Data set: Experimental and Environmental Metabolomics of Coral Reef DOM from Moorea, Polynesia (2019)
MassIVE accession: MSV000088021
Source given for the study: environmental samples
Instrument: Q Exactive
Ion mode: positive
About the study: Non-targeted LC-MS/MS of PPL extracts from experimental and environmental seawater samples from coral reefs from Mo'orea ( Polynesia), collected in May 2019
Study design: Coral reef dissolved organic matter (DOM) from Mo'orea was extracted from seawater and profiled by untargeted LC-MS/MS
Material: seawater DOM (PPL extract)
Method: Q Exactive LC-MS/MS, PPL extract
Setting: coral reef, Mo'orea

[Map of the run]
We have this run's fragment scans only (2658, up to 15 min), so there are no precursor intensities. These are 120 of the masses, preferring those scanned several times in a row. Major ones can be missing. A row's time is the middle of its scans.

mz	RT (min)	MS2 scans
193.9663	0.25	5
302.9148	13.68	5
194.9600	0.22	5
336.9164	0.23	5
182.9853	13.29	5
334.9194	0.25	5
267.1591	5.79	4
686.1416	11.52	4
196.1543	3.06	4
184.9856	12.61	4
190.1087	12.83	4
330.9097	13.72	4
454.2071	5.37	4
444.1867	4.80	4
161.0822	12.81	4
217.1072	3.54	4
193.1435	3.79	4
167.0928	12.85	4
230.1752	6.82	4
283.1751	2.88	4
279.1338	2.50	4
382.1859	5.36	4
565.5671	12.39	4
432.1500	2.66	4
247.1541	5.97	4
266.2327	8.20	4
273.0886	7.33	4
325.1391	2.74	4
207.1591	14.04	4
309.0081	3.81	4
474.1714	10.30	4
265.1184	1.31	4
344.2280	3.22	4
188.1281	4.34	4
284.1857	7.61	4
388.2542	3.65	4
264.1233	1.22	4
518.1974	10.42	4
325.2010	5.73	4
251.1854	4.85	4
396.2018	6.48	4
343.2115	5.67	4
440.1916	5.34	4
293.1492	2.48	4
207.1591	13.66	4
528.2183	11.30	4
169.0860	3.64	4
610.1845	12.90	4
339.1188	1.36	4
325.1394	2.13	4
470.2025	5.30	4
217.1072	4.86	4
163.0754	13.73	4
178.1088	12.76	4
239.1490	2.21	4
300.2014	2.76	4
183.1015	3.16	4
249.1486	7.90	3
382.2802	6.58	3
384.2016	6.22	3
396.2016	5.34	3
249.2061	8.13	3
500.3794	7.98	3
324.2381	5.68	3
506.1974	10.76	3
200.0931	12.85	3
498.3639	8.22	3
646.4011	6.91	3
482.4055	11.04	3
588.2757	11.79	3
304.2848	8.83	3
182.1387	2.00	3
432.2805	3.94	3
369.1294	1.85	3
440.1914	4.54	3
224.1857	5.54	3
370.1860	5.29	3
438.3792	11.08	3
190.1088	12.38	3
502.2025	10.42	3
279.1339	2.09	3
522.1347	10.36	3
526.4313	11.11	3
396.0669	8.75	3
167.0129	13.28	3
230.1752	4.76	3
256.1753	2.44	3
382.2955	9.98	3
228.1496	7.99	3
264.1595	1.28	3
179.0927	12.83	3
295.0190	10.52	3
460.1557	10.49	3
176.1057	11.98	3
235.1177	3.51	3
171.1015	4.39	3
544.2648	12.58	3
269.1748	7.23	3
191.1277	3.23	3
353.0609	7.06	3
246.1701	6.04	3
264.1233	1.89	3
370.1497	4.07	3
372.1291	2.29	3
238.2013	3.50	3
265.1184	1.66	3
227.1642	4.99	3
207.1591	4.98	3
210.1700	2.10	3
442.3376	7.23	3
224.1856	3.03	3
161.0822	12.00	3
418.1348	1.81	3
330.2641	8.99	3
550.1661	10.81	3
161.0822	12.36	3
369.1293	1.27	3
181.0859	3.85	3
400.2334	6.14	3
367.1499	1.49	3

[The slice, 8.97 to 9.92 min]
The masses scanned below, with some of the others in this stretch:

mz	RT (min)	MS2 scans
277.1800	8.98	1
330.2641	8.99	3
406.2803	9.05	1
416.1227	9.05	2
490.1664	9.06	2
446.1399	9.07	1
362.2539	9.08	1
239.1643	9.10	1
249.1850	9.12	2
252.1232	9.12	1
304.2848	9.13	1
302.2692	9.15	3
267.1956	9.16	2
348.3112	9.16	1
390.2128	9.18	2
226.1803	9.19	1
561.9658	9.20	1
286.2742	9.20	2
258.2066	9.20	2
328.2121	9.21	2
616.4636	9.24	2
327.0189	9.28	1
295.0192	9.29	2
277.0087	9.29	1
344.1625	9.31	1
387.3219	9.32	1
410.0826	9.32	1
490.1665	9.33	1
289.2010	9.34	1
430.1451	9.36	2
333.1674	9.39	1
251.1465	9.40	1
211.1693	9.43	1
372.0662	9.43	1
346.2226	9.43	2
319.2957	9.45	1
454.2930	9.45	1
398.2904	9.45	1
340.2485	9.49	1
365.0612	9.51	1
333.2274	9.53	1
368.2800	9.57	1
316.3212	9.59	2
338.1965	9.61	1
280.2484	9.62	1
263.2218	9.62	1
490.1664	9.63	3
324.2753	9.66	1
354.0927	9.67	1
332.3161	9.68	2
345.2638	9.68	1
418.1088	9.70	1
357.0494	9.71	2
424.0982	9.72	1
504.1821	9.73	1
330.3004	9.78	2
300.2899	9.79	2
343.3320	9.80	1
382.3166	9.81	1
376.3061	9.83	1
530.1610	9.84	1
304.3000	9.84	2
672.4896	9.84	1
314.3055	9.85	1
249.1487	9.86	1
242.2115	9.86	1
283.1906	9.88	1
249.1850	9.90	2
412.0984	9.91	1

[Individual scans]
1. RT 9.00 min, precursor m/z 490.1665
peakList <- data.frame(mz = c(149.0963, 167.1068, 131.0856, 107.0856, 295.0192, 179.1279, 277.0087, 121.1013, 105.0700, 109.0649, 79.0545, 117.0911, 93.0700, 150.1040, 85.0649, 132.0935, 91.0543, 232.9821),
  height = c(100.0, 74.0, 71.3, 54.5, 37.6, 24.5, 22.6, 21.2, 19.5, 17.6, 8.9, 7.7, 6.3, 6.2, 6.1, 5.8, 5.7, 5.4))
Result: Low-mass fragments fit 167.1068 C10H15O2+, 149.0963 C10H13O+, 131.0856 C10H11+, 121.1013 C9H13+, 117.0911 C6H13O2+, 109.0649 C7H9O+, 107.0856 C8H11+, 105.0700 C8H9+, 93.0700 C7H9+, 91.0543 C7H7+, 85.0649 C5H9O+, 79.0545 C6H7+. No confident formula. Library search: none.

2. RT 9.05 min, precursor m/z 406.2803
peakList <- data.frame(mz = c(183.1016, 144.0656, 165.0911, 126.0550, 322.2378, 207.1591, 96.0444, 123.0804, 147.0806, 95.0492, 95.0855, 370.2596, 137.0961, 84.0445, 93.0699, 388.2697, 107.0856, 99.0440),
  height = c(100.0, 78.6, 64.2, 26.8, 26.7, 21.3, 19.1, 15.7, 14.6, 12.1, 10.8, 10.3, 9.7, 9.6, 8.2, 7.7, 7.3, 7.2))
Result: Ion formula C20H40NO7+; adduct and structure open.
Annotated peaks: 93.0699 C7H9+; 95.0492 C6H7O+; 95.0855 C7H11+; 99.0440 C5H7O2+; 107.0856 C8H11+; 123.0804 C8H11O+; 137.0961 C9H13O+; 147.0806 C10H11O+; 165.0911 C10H13O2+; 183.1016 C10H15O3+; 207.1591 C10H23O4+; 322.2378 C19H32NO3+; 370.2596 C20H36NO5+; 388.2697 C20H38NO6+

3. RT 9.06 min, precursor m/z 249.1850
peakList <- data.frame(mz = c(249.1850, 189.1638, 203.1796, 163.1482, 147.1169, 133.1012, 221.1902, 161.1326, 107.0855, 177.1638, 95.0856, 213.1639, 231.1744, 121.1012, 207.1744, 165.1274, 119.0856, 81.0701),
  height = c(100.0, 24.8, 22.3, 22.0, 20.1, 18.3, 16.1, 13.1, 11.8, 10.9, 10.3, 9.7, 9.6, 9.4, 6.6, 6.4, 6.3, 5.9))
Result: Ion formula C16H25O2+; adduct and structure open.
Annotated peaks: 81.0701 C6H9+; 95.0856 C7H11+; 107.0855 C8H11+; 119.0856 C9H11+; 121.1012 C9H13+; 133.1012 C10H13+; 147.1169 C11H15+; 161.1326 C12H17+; 163.1482 C12H19+; 165.1274 C11H17O+; 177.1638 C13H21+; 189.1638 C14H21+; 203.1796 C15H23+; 207.1744 C14H23O+; 213.1639 C16H21+; 221.1902 C15H25O+; 231.1744 C16H23O+; 249.1850 C16H25O2+ precursor

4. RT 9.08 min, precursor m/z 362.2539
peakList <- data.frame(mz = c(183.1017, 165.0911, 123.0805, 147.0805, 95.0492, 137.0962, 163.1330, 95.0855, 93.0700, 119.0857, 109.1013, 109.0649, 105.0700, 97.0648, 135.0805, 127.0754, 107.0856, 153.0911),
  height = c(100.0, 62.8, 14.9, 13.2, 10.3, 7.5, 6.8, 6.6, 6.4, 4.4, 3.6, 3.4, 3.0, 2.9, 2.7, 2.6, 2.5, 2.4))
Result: Ion C18H36NO6+, likely [M+NH4]+ of C18H32O6; structure open.
Annotated peaks: 93.0700 C7H9+; 95.0492 C6H7O+; 95.0855 C7H11+; 119.0857 C9H11+; 123.0805 C8H11O+; 137.0962 C9H13O+; 147.0805 C10H11O+; 163.1330 C8H19O3+; 165.0911 C10H13O2+; 183.1017 C10H15O3+

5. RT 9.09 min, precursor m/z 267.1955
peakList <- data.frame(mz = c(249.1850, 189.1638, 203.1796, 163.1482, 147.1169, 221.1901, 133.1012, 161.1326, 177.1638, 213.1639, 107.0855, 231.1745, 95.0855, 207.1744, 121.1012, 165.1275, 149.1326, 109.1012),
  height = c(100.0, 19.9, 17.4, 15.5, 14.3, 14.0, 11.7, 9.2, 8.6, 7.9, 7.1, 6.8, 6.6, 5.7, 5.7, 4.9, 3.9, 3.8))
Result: Level 3: related to the [M+H-H2O]+ ion of 12,15-dihydroxy-7-methyl-8-oxabicyclo[11.3.0]hexadeca-2,10-dien-9-one, CC1CCCC=CC2CC(O)CC2C(O)C=CC(=O)O1, with +H4 (+4.0313 Da). 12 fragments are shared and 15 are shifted. That gives C16H27O3+. The formula is firmer than the structure.
Annotated peaks: 95.0855 C7H11+; 107.0855 C8H11+; 109.1012 C8H13+; 121.1012 C9H13+; 133.1012 C10H13+; 147.1169 C11H15+; 149.1326 C11H17+; 161.1326 C12H17+; 163.1482 C12H19+; 177.1638 C13H21+; 189.1638 C14H21+; 203.1796 C15H23+; 207.1744 C14H23O+; 213.1639 C16H21+; 221.1901 C15H25O+; 231.1745 C16H23O+; 249.1850 C16H25O2+

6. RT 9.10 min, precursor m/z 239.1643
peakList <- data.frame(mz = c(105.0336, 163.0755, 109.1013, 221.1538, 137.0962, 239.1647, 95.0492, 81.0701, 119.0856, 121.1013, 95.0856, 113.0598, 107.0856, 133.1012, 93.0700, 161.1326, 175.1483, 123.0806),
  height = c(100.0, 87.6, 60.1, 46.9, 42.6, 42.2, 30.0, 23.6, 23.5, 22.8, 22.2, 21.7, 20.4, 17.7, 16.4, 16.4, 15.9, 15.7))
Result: Ion C14H23O3+, likely [M+H]+ of C14H22O3; structure open.
Annotated peaks: 81.0701 C6H9+; 93.0700 C7H9+; 95.0492 C6H7O+; 95.0856 C7H11+; 105.0336 C7H5O+; 107.0856 C8H11+; 109.1013 C8H13+; 113.0598 C6H9O2+; 119.0856 C9H11+; 121.1013 C9H13+; 123.0806 C8H11O+; 133.1012 C10H13+; 137.0962 C9H13O+; 161.1326 C12H17+; 175.1483 C13H19+; 221.1538 C14H21O2+; 239.1647 C14H23O3+ precursor

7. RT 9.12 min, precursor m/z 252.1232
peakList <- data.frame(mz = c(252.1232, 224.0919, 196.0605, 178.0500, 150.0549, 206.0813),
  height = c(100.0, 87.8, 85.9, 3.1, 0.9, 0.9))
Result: Ion formula C13H18NO4+; adduct and structure open.
Annotated peaks: 196.0605 C9H10NO4+; 224.0919 C11H14NO4+; 252.1232 C13H18NO4+ precursor

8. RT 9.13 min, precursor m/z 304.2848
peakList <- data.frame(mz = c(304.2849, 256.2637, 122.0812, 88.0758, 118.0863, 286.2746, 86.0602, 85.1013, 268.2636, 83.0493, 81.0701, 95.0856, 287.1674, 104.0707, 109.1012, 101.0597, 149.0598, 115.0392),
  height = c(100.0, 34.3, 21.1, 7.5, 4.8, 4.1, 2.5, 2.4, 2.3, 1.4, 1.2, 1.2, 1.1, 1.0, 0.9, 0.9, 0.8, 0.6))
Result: Ion formula C17H38NO3+; adduct and structure open.
Annotated peaks: 83.0493 C5H7O+; 85.1013 C6H13+; 86.0602 C4H8NO+; 88.0758 C4H10NO+; 118.0863 C5H12NO2+; 122.0812 C4H12NO3+; 256.2637 C16H34NO+; 268.2636 C17H34NO+; 286.2746 C17H36NO2+; 304.2849 C17H38NO3+ precursor

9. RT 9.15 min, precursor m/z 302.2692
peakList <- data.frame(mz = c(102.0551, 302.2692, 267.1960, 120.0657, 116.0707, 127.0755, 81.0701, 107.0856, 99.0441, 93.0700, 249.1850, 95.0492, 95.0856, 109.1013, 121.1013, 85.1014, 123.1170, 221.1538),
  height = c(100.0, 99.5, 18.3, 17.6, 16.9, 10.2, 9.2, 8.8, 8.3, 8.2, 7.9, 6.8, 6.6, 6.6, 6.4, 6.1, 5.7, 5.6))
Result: [M+H]+ of C17H35NO3; probably CCCCCCCCCCCCCNC(C(=O)O)C(C)O or a near isomer.
Annotated peaks: 81.0701 C6H9+; 85.1014 C6H13+; 93.0700 C7H9+; 95.0492 C6H7O+; 95.0856 C7H11+; 99.0441 C5H7O2+; 102.0551 C4H8NO2+; 107.0856 C8H11+; 109.1013 C8H13+; 116.0707 C5H10NO2+; 120.0657 C4H10NO3+; 121.1013 C9H13+; 123.1170 C9H15+; 127.0755 C7H11O2+; 302.2692 C17H36NO3+ precursor
Structure candidates for C17H35NO3 [M+H]+, most likely first: CCCCCCCCCCCCCNC(C(=O)O)C(C)O 36%; other 64%

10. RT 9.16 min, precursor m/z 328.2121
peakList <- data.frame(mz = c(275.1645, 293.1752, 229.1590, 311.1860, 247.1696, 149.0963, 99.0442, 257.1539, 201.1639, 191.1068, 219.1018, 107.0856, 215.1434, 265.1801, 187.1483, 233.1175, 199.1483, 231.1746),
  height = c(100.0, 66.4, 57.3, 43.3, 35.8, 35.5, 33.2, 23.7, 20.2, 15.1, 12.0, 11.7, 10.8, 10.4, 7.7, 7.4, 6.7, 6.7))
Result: Ion C17H30NO5+, likely [M+NH4]+ of C17H26O5; structure open.
Annotated peaks: 99.0442 C5H7O2+; 107.0856 C8H11+; 149.0963 C10H13O+; 187.1483 C14H19+; 199.1483 C15H19+; 201.1639 C15H21+; 215.1434 C15H19O+; 229.1590 C16H21O+; 231.1746 C16H23O+; 233.1175 C14H17O3+; 247.1696 C16H23O2+; 257.1539 C17H21O2+; 265.1801 C16H25O3+; 275.1645 C17H23O3+; 293.1752 C17H25O4+; 311.1860 C17H27O5+

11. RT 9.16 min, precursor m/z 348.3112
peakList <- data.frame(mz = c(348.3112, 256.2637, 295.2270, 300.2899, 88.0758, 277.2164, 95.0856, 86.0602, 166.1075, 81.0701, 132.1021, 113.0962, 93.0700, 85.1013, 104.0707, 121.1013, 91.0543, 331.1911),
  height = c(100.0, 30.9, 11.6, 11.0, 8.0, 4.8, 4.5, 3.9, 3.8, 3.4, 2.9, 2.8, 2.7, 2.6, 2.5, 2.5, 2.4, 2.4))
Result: Ion formula C19H42NO4+; adduct and structure open. Likely class: Organonitrogen compounds.
Annotated peaks: 81.0701 C6H9+; 85.1013 C6H13+; 86.0602 C4H8NO+; 88.0758 C4H10NO+; 91.0543 C7H7+; 93.0700 C7H9+; 95.0856 C7H11+; 104.0707 C4H10NO2+; 113.0962 C7H13O+; 121.1013 C9H13+; 132.1021 C6H14NO2+; 166.1075 C6H16NO4+; 256.2637 C16H34NO+; 300.2899 C18H38NO2+; 348.3112 C19H42NO4+ precursor

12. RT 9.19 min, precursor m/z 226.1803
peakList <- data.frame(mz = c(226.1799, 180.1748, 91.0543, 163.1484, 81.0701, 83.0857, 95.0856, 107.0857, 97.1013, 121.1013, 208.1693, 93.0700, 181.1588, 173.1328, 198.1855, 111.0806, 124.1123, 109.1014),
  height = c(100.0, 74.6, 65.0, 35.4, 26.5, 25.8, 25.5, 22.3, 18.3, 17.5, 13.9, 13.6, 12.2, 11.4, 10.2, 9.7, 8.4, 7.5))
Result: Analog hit: Brassylic acid | O=C(O)CCCCCCCCCCCC(=O)O | [M+H-H2O]+ | delta -0.9840 | +HN -O. 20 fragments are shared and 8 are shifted. That gives C13H24NO2+. The link is tentative.
Annotated peaks: 81.0701 C6H9+; 83.0857 C6H11+; 91.0543 C7H7+; 93.0700 C7H9+; 95.0856 C7H11+; 97.1013 C7H13+; 107.0857 C8H11+; 109.1014 C8H13+; 111.0806 C7H11O+; 121.1013 C9H13+; 124.1123 C8H14N+; 163.1484 C12H19+; 173.1328 C13H17+; 180.1748 C12H22N+; 181.1588 C12H21O+; 208.1693 C13H22NO+; 226.1799 C13H24NO2+ precursor

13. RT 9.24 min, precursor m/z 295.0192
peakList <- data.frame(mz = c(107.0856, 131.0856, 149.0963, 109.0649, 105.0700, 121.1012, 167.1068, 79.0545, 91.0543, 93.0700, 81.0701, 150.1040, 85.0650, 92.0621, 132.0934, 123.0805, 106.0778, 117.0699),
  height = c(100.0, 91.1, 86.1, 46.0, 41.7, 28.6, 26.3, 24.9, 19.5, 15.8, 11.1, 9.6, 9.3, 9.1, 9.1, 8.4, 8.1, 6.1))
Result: Low-mass fragments fit 93.0700 C7H9+, 91.0543 C7H7+, 85.0650 C5H9O+, 81.0701 C6H9+, 79.0545 C6H7+. Often a marker: 91.0543 (benzyl or tropylium); isomers are possible. No confident formula. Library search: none.

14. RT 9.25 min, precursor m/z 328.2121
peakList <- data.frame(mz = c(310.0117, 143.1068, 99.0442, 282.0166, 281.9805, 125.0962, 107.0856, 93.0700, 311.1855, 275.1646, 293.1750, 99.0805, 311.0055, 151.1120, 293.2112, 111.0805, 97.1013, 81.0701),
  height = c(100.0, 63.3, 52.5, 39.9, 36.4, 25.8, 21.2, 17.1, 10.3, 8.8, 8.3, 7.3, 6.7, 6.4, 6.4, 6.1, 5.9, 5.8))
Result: Ion C17H30NO5+, likely [M+NH4]+ of C17H26O5; structure open.
Annotated peaks: 81.0701 C6H9+; 93.0700 C7H9+; 97.1013 C7H13+; 99.0442 C5H7O2+; 99.0805 C6H11O+; 107.0856 C8H11+; 111.0805 C7H11O+; 125.0962 C8H13O+; 143.1068 C8H15O2+; 151.1120 C10H15O+; 275.1646 C17H23O3+; 293.1750 C17H25O4+; 311.1855 C17H27O5+

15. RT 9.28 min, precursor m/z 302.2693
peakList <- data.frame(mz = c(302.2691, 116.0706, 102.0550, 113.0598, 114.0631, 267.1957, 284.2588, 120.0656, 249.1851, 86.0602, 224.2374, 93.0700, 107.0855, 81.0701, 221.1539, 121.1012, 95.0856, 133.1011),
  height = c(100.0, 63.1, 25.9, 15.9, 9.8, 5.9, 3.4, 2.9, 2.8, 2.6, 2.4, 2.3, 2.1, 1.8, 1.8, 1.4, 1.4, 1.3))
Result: [M+H]+ of C17H35NO3; probably CCCCCCCCCCCCCNC(C(=O)O)C(C)O or a near isomer.
Annotated peaks: 86.0602 C4H8NO+; 102.0550 C4H8NO2+; 113.0598 C6H9O2+; 116.0706 C5H10NO2+; 120.0656 C4H10NO3+; 284.2588 C17H34NO2+; 302.2691 C17H36NO3+ precursor

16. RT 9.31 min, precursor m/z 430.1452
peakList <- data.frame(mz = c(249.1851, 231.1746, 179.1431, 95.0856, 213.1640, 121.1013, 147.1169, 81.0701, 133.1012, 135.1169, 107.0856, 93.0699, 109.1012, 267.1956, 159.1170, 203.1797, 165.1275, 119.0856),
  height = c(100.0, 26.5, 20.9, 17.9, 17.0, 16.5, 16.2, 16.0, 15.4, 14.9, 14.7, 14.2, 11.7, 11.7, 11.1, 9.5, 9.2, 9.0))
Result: Low-mass fragments fit 165.1275 C11H17O+, 159.1170 C12H15+, 147.1169 C11H15+, 135.1169 C10H15+, 133.1012 C10H13+, 121.1013 C9H13+, 119.0856 C9H11+, 109.1012 C8H13+, 107.0856 C8H11+, 95.0856 C7H11+, 93.0699 C7H9+, 81.0701 C6H9+. Formula candidates: C20H29ClNO5S+, score 0.08. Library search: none.

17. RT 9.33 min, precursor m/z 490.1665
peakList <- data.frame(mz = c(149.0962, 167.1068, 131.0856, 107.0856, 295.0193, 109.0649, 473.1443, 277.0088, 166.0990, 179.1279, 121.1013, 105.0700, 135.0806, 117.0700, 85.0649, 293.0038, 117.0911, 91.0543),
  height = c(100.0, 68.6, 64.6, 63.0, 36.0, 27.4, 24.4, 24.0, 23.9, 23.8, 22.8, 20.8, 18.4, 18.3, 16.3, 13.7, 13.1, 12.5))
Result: Low-mass fragments fit 167.1068 C10H15O2+, 149.0962 C10H13O+, 135.0806 C9H11O+, 131.0856 C10H11+, 121.1013 C9H13+, 117.0911 C6H13O2+, 117.0700 C9H9+, 109.0649 C7H9O+, 107.0856 C8H11+, 105.0700 C8H9+, 91.0543 C7H7+, 85.0649 C5H9O+. No confident formula. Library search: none.

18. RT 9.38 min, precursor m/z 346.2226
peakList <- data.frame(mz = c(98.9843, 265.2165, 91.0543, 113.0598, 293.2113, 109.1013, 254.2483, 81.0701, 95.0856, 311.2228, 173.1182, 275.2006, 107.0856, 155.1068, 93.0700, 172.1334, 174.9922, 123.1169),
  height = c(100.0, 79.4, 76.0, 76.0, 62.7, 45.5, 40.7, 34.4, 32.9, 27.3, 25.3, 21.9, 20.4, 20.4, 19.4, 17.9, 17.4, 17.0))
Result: Ion formula C17H32NO6+; adduct and structure open. This scan alone may not settle the call.
Annotated peaks: 81.0701 C6H9+; 91.0543 C7H7+; 93.0700 C7H9+; 95.0856 C7H11+; 107.0856 C8H11+; 109.1013 C8H13+; 113.0598 C6H9O2+; 123.1169 C9H15+; 155.1068 C9H15O2+; 172.1334 C9H18NO2+; 173.1182 C9H17O3+

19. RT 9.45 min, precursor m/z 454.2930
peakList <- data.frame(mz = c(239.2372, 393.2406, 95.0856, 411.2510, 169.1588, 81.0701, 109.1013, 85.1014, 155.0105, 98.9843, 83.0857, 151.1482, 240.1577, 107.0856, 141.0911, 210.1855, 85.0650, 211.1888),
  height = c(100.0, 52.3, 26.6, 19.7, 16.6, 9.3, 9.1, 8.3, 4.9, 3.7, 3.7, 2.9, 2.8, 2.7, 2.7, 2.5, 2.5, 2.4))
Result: Best ion formula, uncertain: C21H45NO7P+. Likely class: Glycerophospholipids.
Annotated peaks: 81.0701 C6H9+; 85.1014 C6H13+; 95.0856 C7H11+; 109.1013 C8H13+; 155.0105 C3H8O5P+; 169.1588 C11H21O+; 239.2372 C16H31O+; 393.2406 C19H38O6P+; 411.2510 C19H40O7P+

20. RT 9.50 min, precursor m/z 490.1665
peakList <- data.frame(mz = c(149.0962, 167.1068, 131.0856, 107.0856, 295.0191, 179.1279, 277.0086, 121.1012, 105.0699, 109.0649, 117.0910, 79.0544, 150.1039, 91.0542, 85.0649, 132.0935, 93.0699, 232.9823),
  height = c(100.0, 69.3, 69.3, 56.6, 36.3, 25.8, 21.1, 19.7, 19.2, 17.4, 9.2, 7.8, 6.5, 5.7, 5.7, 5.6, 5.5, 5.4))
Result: Low-mass fragments fit 167.1068 C10H15O2+, 149.0962 C10H13O+, 131.0856 C10H11+, 121.1012 C9H13+, 117.0910 C6H13O2+, 109.0649 C7H9O+, 107.0856 C8H11+, 105.0699 C8H9+, 93.0699 C7H9+, 91.0542 C7H7+, 85.0649 C5H9O+, 79.0544 C6H7+. No confident formula. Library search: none.

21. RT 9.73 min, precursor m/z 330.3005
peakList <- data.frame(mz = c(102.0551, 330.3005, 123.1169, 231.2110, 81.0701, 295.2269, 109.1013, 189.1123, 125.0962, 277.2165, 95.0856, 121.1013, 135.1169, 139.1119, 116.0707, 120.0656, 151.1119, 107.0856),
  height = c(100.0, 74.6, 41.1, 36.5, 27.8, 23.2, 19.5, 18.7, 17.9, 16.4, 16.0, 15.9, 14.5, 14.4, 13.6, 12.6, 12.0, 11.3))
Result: [M+H]+ of C19H39NO3; a weak lead is CCCCCCCCCCCCCCCNC(C(=O)O)C(C)O or something close to it.
Annotated peaks: 81.0701 C6H9+; 95.0856 C7H11+; 102.0551 C4H8NO2+; 107.0856 C8H11+; 109.1013 C8H13+; 116.0707 C5H10NO2+; 120.0656 C4H10NO3+; 121.1013 C9H13+; 123.1169 C9H15+; 125.0962 C8H13O+; 135.1169 C10H15+; 139.1119 C9H15O+; 151.1119 C10H15O+; 231.2110 C17H27+; 330.3005 C19H40NO3+ precursor

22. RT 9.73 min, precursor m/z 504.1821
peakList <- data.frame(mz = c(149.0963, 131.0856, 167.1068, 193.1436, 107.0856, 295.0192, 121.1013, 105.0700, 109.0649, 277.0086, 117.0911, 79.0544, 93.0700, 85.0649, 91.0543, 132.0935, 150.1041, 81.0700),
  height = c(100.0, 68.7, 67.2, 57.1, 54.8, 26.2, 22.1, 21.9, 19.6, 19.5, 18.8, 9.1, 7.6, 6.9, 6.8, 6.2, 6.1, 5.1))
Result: Low-mass fragments fit 167.1068 C10H15O2+, 149.0963 C10H13O+, 131.0856 C10H11+, 121.1013 C9H13+, 117.0911 C6H13O2+, 109.0649 C7H9O+, 107.0856 C8H11+, 105.0700 C8H9+, 93.0700 C7H9+, 91.0543 C7H7+, 85.0649 C5H9O+, 81.0700 C6H9+, 79.0544 C6H7+. No confident formula. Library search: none.

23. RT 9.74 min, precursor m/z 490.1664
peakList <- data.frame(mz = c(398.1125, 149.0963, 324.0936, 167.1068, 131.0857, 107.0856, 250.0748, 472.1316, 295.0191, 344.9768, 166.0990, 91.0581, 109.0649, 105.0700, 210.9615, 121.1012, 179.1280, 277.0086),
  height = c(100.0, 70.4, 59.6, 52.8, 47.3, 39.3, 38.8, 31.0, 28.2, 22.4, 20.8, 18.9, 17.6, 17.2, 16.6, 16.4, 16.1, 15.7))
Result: Low-mass fragments fit 167.1068 C10H15O2+, 149.0963 C10H13O+, 131.0857 C10H11+, 121.1012 C9H13+, 109.0649 C7H9O+, 107.0856 C8H11+, 105.0700 C8H9+. No confident formula. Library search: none.

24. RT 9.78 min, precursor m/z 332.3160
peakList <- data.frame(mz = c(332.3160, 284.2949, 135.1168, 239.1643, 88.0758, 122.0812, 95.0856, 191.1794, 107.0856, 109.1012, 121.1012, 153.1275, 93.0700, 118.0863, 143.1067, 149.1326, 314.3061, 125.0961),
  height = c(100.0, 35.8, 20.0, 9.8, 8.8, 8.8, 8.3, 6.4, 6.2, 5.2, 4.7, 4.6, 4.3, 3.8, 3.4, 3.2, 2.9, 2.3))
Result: Best ion formula, uncertain: C19H42NO3+. This scan alone may not settle the call.
Annotated peaks: 88.0758 C4H10NO+; 93.0700 C7H9+; 95.0856 C7H11+; 107.0856 C8H11+; 109.1012 C8H13+; 118.0863 C5H12NO2+; 121.1012 C9H13+; 122.0812 C4H12NO3+; 125.0961 C8H13O+; 135.1168 C10H15+; 143.1067 C8H15O2+; 149.1326 C11H17+; 153.1275 C10H17O+; 284.2949 C18H38NO+; 314.3061 C19H40NO2+; 332.3160 C19H42NO3+ precursor

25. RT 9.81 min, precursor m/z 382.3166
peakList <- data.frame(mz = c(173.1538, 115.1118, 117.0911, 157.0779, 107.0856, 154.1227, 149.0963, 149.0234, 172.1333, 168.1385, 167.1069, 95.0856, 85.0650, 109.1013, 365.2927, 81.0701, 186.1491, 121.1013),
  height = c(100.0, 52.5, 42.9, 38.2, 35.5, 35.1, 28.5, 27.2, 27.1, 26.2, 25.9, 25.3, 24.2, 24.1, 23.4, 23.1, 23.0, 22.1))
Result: Low-mass fragments fit 173.1538 C10H21O2+, 172.1333 C9H18NO2+, 168.1385 C10H18NO+, 167.1069 C10H15O2+, 154.1227 C9H16NO+, 149.0963 C10H13O+, 121.1013 C9H13+, 117.0911 C6H13O2+, 115.1118 C7H15O+, 109.1013 C8H13+, 107.0856 C8H11+, 95.0856 C7H11+, 85.0650 C5H9O+, 81.0701 C6H9+. No confident formula. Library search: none.

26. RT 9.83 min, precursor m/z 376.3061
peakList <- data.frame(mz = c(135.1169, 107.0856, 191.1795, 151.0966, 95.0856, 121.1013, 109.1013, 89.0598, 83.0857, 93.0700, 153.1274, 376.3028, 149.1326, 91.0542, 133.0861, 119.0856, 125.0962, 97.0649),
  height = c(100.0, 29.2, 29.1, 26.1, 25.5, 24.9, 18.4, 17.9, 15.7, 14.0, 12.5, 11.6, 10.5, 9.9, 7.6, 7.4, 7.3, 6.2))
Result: Ion C20H42NO5+, likely [M+NH4]+ of C20H38O5; structure open.
Annotated peaks: 83.0857 C6H11+; 91.0542 C7H7+; 93.0700 C7H9+; 95.0856 C7H11+; 97.0649 C6H9O+; 107.0856 C8H11+; 109.1013 C8H13+; 119.0856 C9H11+; 121.1013 C9H13+; 125.0962 C8H13O+; 135.1169 C10H15+; 149.1326 C11H17+; 151.0966 C6H15O4+; 153.1274 C10H17O+; 191.1795 C14H23+; 376.3028 C20H42NO5+ precursor

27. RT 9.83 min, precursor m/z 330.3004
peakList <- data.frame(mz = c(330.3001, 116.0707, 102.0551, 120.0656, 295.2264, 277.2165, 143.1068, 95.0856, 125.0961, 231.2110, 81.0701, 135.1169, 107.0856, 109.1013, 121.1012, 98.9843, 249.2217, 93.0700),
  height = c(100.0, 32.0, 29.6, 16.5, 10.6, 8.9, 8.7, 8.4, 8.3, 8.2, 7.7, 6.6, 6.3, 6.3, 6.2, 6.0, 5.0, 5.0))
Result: [M+H]+ of C19H39NO3; a weak lead is CCCCCCCCCCCCCCCNC(C(=O)O)C(C)O or something close to it.
Annotated peaks: 81.0701 C6H9+; 93.0700 C7H9+; 95.0856 C7H11+; 102.0551 C4H8NO2+; 107.0856 C8H11+; 109.1013 C8H13+; 116.0707 C5H10NO2+; 120.0656 C4H10NO3+; 121.1012 C9H13+; 125.0961 C8H13O+; 135.1169 C10H15+; 143.1068 C8H15O2+; 231.2110 C17H27+; 249.2217 C17H29O+; 330.3001 C19H40NO3+ precursor

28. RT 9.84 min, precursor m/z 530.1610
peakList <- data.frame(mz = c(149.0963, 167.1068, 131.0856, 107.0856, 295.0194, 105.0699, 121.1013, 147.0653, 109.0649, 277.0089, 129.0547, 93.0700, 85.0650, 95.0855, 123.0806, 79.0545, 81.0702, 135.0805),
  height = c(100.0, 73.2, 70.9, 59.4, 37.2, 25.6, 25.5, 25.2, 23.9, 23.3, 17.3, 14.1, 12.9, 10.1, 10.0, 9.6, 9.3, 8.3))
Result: Low-mass fragments fit 167.1068 C10H15O2+, 149.0963 C10H13O+, 147.0653 C6H11O4+, 135.0805 C9H11O+, 131.0856 C10H11+, 129.0547 C6H9O3+, 123.0806 C8H11O+, 121.1013 C9H13+, 109.0649 C7H9O+, 107.0856 C8H11+, 105.0699 C8H9+, 95.0855 C7H11+, 93.0700 C7H9+, 85.0650 C5H9O+, 81.0702 C6H9+, 79.0545 C6H7+. Formula candidates: C30H25FNO7+, score 0.47. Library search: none.

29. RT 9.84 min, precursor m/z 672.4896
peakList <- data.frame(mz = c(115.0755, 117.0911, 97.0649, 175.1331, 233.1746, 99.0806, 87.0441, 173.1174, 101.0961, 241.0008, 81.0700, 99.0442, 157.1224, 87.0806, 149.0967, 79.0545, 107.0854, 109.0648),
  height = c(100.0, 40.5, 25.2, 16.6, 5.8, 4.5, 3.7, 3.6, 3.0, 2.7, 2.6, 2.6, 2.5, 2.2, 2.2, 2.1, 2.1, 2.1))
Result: Ion C33H70NO12+, likely [M+NH4]+ of C33H66O12; structure open.
Annotated peaks: 97.0649 C6H9O+; 99.0806 C6H11O+; 115.0755 C6H11O2+; 117.0911 C6H13O2+; 175.1331 C9H19O3+; 233.1746 C12H25O4+
Structure candidates for C33H66O12 [M+NH4]+, most likely first: CC(O)COC(C)COC(C)COC(C)COC(C)COC(C)COC(C)COC(C)COC(C)COC(C)COCC1CO1 (in silico) 13%; other 87%

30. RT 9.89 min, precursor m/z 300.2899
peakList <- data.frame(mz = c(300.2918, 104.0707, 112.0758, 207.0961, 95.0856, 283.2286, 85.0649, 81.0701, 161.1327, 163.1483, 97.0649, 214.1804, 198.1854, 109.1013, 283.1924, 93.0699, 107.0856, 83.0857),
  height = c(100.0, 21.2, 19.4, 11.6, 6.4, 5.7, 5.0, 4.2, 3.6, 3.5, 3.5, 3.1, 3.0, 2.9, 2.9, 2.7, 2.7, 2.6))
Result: Low-mass fragments fit 104.0707 C4H10NO2+, 97.0649 C6H9O+, 95.0856 C7H11+, 93.0699 C7H9+, 85.0649 C5H9O+, 83.0857 C6H11+, 81.0701 C6H9+. No confident formula. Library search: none.

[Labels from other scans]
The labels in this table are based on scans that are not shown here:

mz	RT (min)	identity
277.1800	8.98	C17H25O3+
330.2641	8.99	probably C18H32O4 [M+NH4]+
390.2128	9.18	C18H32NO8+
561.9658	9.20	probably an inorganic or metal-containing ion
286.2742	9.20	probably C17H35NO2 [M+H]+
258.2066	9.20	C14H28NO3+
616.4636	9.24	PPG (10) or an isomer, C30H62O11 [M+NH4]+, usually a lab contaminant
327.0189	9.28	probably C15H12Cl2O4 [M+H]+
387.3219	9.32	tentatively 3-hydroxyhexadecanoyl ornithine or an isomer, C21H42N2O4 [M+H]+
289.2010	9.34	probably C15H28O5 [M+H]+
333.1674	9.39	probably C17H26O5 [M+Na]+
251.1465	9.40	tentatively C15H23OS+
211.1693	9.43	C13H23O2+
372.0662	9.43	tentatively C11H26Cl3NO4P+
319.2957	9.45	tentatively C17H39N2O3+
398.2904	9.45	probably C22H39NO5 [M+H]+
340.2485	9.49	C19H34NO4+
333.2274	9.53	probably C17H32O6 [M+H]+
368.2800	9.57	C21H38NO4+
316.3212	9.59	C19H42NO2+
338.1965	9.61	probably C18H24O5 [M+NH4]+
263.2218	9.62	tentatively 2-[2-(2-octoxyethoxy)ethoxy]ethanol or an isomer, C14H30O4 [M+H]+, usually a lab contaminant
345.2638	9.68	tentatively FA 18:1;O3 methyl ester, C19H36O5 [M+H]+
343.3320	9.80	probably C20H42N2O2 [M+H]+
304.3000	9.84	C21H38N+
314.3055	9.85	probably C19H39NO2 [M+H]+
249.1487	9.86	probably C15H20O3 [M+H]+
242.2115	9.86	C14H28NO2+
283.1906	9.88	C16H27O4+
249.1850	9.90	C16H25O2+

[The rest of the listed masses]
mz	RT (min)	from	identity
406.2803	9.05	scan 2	C20H40NO7+
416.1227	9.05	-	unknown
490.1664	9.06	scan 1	unknown
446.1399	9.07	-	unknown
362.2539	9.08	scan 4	probably C18H32O6 [M+NH4]+
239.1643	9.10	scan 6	probably C14H22O3 [M+H]+
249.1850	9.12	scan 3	C16H25O2+
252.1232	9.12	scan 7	C13H18NO4+
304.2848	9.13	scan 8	C17H38NO3+
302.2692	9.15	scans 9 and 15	likely CCCCCCCCCCCCCNC(C(=O)O)C(C)O or an isomer, C17H35NO3 [M+H]+
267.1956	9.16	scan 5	C16H27O3+
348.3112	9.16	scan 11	C19H42NO4+
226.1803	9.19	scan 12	C13H24NO2+
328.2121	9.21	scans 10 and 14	probably C17H26O5 [M+NH4]+
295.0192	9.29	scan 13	unknown
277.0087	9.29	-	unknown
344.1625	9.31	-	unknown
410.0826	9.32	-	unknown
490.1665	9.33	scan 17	unknown
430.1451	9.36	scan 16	unknown
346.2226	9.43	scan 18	probably C17H32NO6+
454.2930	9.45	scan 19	tentatively C21H45NO7P+
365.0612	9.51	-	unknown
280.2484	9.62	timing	probably [M+NH4]+ of the molecule that gives 263.2218 (tentatively 2-[2-(2-octoxyethoxy)ethoxy]ethanol or an isomer), usually a lab contaminant
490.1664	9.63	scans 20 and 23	unknown
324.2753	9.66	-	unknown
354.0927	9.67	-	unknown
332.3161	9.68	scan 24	tentatively C19H42NO3+
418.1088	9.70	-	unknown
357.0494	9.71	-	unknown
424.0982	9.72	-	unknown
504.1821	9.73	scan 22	unknown
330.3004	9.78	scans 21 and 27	tentatively CCCCCCCCCCCCCCCNC(C(=O)O)C(C)O or an isomer, C19H39NO3 [M+H]+
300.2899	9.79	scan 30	unknown
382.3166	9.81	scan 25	unknown
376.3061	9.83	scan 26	probably C20H38O5 [M+NH4]+
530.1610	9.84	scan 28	unknown
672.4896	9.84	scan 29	probably C33H66O12 [M+NH4]+
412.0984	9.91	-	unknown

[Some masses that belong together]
- At 9.62 min, 2 masses probably come from one molecule, tentatively 2-[2-(2-octoxyethoxy)ethoxy]ethanol or an isomer (C14H30O4), usually a lab contaminant: 263.2218 [M+H]+ and 280.2484 [M+NH4]+.